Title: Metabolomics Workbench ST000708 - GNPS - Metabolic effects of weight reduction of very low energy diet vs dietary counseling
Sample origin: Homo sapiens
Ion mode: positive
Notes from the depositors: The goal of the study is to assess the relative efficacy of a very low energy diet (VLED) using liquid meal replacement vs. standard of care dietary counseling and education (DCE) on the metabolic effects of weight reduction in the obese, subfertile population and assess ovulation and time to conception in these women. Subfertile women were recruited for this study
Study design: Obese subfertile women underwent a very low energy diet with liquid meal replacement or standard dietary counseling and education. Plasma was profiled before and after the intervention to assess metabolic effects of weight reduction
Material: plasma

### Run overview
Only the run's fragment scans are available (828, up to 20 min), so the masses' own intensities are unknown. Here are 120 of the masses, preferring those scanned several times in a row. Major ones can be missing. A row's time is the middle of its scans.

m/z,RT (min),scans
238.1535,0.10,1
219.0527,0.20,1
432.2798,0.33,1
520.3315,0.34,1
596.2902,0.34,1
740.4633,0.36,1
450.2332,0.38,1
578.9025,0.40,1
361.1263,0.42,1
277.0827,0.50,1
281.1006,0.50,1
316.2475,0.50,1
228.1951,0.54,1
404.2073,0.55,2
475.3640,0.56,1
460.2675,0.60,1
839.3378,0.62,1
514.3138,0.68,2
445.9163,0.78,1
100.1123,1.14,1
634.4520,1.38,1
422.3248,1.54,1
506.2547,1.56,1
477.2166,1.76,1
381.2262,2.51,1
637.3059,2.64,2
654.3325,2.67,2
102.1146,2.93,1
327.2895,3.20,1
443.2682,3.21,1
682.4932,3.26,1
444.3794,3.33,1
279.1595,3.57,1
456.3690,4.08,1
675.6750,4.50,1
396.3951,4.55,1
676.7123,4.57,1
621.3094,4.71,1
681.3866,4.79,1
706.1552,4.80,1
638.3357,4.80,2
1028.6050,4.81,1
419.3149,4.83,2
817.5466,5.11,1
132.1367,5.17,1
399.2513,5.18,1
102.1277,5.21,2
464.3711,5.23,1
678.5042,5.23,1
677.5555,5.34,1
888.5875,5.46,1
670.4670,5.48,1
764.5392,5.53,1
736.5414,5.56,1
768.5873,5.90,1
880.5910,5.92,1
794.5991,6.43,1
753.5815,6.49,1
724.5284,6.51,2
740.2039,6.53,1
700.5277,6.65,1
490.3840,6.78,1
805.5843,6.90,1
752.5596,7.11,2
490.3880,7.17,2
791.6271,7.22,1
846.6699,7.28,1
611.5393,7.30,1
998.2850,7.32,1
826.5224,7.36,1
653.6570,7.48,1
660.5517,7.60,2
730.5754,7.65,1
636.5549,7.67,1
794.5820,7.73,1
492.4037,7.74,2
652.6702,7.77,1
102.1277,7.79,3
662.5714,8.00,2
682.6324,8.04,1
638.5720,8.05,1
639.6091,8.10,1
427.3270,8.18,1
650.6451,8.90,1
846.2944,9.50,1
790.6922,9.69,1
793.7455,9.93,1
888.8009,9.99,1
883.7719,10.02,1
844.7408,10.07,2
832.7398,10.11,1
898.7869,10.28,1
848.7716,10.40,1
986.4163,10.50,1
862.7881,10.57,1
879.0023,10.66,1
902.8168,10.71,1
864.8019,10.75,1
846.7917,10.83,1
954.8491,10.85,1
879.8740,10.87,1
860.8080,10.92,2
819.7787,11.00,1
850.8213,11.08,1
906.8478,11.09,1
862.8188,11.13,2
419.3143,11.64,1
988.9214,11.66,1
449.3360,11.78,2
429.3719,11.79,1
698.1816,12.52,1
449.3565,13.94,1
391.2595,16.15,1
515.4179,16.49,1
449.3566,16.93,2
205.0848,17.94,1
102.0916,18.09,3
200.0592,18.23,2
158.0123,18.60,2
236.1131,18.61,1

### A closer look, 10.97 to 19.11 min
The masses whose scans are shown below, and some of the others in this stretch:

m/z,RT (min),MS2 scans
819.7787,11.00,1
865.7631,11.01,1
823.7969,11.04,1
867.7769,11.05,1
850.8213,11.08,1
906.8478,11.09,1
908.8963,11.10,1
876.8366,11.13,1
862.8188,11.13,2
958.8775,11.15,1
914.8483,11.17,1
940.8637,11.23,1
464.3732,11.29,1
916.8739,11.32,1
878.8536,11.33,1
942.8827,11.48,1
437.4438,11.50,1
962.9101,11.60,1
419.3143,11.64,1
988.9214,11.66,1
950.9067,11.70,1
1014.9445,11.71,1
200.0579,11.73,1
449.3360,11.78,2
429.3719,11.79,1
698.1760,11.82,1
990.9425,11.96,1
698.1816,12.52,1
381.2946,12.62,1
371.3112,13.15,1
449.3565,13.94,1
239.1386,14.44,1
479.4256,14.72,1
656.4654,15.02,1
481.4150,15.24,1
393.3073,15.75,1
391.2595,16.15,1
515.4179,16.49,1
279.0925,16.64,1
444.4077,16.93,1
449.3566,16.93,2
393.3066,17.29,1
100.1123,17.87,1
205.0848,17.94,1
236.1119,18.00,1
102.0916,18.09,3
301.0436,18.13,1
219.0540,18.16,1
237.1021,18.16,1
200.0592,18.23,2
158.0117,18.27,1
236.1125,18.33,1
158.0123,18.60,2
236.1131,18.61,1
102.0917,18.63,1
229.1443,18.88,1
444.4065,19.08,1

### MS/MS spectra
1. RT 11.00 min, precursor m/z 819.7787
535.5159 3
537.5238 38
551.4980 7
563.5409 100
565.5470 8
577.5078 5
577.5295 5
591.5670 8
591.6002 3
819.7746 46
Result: Ion formula probably C53H103O5+. Another ion of the same compound would help confirm this.
Fragment ions: m/z 537.5238 C35H69O3+ | m/z 563.5409 C37H71O3+ | m/z 819.7746 precursor

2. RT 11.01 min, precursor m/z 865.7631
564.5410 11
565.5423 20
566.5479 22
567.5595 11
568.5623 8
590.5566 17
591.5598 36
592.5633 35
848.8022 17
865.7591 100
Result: Composition C55H102NaO5+; not identified further. Another ion of the same compound would help confirm this.

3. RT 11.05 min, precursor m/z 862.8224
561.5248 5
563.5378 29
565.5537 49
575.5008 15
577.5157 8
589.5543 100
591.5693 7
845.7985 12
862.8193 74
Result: Tentative: TG O-52:2 (C55H104O5, [M+NH4]+).
Fragment ions: m/z 561.5248 C37H69O3+ | m/z 563.5378 C37H71O3+ | m/z 565.5537 C37H73O3+ | m/z 577.5157 C37H69O4+ | m/z 589.5543 C39H73O3+ | m/z 591.5693 C39H75O3+ | m/z 845.7985 C55H105O5+ (NH3 lost) | m/z 862.8193 precursor

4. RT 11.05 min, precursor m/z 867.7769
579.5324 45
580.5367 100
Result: Elutes with scan 3, and the two masses fit one molecule, C55H104O5, as [M+NH4]+ there and [M+Na]+ here. So this ion is probably C55H104NaO5+.

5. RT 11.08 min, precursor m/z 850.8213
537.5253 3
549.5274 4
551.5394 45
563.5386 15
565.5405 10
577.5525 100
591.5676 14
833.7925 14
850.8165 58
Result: C54H108NO5+; most likely C54H104O5 as [M+NH4]+. No structure assigned. A better scan would help confirm this.
Fragment ions: m/z 551.5394 C36H71O3+ | m/z 563.5386 C37H71O3+ | m/z 577.5525 C38H73O3+ | m/z 591.5676 C39H75O3+ | m/z 833.7925 C54H105O5+ (NH3 lost) | m/z 850.8165 precursor

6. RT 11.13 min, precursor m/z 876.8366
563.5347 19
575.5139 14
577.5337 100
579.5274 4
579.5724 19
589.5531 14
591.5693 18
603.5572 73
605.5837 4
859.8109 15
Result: Ion formula probably C56H110NO5+.
Fragment ions: m/z 579.5724 C38H75O3+ | m/z 589.5531 C39H73O3+ | m/z 591.5693 C39H75O3+ | m/z 603.5572 C39H73NO3+• | m/z 859.8109 C56H107O5+ (NH3 lost)

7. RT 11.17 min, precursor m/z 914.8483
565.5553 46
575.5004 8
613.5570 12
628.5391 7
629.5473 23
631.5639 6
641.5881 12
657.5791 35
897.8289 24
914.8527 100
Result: C59H112NO5+; most likely C59H108O5 as [M+NH4]+. No structure assigned. Likely class: Glycerolipids.
Fragment ions: m/z 565.5553 C37H73O3+ | m/z 575.5004 C37H67O4+ | m/z 613.5570 C41H73O3+ | m/z 628.5391 C41H72O4+• | m/z 629.5473 C41H73O4+ | m/z 631.5639 C41H75O4+ | m/z 641.5881 C43H77O3+ | m/z 657.5791 C43H77O4+ | m/z 897.8289 C59H109O5+ (NH3 lost) | m/z 914.8527 precursor

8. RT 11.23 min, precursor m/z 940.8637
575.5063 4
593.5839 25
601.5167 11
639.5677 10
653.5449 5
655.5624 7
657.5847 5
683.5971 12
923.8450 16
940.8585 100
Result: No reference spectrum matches. No confident formula.

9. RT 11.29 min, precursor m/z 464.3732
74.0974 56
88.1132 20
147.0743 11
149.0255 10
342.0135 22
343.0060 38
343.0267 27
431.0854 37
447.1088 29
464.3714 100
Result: Ion formula probably C28H50NO4+. A better scan would help confirm this.

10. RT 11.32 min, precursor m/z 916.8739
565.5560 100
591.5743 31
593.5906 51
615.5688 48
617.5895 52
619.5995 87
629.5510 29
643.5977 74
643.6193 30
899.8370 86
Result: Ion formula probably C59H114NO5+.
Fragment ions: m/z 565.5560 C37H73O3+ | m/z 615.5688 C41H75O3+ | m/z 619.5995 C41H79O3+ | m/z 899.8370 C59H111O5+ (NH3 lost)

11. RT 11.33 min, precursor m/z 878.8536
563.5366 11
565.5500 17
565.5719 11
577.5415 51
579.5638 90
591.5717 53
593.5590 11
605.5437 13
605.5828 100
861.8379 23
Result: Ion formula probably C56H112NO5+. A better scan would help confirm this.

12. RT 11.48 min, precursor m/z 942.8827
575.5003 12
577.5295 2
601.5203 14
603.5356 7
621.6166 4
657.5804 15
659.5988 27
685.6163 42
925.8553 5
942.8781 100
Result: Composition C61H116NO5+; not identified further. Likely class: Glycerolipids.
Fragment ions: m/z 575.5003 C37H67O4+ | m/z 601.5203 C39H69O4+ | m/z 603.5356 C39H71O4+ | m/z 621.6166 C41H81O3+ | m/z 657.5804 C43H77O4+ | m/z 659.5988 C43H79O4+ | m/z 925.8553 C61H113O5+ (NH3 lost) | m/z 942.8781 precursor

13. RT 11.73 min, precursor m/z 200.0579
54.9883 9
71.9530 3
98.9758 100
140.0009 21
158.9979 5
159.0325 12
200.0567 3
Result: Probably not a sample metabolite as such: calcium adduct ion, CaC7H14NO3+.

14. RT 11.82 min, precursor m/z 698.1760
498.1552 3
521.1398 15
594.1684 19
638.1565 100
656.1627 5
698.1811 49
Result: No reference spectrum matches. Candidate ion formulas, none certain: C26H36NO21+ 0.32; C24H37NNaO21+ 0.08. Losses from the precursor: C2H4O2 to 638.1565.

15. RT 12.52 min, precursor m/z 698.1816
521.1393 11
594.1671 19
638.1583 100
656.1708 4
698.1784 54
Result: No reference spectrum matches. Candidate ion formulas, none certain: C44H28NO8+ 0.13. Losses from the precursor: C2H4O2 to 638.1583.

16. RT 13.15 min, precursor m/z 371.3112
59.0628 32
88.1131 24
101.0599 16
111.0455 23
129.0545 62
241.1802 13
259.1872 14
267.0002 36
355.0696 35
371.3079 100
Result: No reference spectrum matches. No confident formula. Small ions: 129.0545 C6H9O3+, 101.0599 C5H9O2+.

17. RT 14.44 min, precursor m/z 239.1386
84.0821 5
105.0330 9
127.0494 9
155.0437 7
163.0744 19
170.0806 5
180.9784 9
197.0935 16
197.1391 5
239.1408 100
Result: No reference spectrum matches. No confident formula. Small ions: 127.0494 C5H7N2O2+.

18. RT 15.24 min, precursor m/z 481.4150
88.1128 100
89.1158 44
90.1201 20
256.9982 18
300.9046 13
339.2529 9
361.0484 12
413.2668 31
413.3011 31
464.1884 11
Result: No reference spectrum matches. No confident formula. Small ions: 88.1128 C5H14N+.

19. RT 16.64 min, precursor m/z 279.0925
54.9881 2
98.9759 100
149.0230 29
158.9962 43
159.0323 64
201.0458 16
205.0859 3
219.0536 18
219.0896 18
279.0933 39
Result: Reads as metal adduct ion.

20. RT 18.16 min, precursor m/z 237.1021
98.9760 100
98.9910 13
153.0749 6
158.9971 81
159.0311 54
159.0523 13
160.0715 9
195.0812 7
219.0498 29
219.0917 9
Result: Probably not a sample metabolite as such: calcium adduct ion, CaC9H20NO2Na+.

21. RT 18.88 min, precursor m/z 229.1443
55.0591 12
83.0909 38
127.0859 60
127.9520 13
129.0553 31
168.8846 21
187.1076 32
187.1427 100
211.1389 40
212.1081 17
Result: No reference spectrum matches. No confident formula. Small ions: 129.0553 C6H9O3+.

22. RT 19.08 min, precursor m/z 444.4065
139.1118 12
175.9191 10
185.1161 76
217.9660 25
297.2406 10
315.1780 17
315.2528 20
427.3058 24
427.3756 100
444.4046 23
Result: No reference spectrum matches. Candidate ion formulas, none certain: C26H54NO4+ 0.41. Small ions: 139.1118 C9H15O+.

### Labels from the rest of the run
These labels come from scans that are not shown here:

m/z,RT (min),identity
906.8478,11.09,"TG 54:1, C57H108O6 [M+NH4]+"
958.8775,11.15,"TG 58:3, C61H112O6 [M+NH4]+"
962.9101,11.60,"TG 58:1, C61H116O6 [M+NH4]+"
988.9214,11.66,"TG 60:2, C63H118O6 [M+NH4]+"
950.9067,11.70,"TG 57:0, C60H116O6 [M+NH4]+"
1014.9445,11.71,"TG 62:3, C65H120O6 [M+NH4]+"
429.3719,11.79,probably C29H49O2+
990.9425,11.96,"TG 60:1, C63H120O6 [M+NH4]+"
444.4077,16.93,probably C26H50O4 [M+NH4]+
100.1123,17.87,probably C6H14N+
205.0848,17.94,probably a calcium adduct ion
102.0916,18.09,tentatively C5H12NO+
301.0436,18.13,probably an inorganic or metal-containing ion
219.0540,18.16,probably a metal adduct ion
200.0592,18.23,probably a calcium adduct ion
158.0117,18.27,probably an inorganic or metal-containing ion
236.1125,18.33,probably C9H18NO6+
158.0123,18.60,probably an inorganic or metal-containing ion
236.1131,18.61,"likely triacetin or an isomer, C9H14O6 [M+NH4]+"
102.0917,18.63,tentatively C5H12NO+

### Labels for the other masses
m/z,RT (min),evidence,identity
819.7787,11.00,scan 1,tentatively C53H103O5+
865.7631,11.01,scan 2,probably C55H102NaO5+
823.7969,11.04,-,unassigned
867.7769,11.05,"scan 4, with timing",probably [M+Na]+ of the molecule that gives 862.8188 (tentatively TG O-52:2 or an isomer)
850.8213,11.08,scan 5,probably C54H104O5 [M+NH4]+
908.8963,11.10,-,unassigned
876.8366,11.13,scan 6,tentatively C56H110NO5+
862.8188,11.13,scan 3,"tentatively TG O-52:2 or an isomer, C55H104O5 [M+NH4]+"
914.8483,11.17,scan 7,probably C59H108O5 [M+NH4]+
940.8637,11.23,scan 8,unassigned
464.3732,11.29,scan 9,tentatively C28H50NO4+
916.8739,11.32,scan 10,tentatively C59H114NO5+
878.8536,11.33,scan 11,tentatively C56H112NO5+
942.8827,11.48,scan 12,C61H116NO5+
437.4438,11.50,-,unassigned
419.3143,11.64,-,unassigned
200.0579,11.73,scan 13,probably a calcium adduct ion
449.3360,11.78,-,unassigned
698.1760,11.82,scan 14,unassigned
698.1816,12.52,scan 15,unassigned
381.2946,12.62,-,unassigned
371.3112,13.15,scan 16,unassigned
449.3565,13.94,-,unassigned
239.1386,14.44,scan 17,unassigned
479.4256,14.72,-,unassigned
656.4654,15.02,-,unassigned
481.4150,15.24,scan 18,unassigned
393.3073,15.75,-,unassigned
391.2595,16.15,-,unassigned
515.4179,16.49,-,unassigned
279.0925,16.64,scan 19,probably a metal adduct ion
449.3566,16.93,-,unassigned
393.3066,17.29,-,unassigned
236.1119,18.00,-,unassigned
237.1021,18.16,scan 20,probably a calcium adduct ion
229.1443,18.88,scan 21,unassigned
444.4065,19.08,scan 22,unassigned

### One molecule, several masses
- At 11.13 min, 2 masses probably come from one molecule, tentatively TG O-52:2 or an isomer (C55H104O5): 862.8188 [M+NH4]+ and 867.7769 [M+Na]+.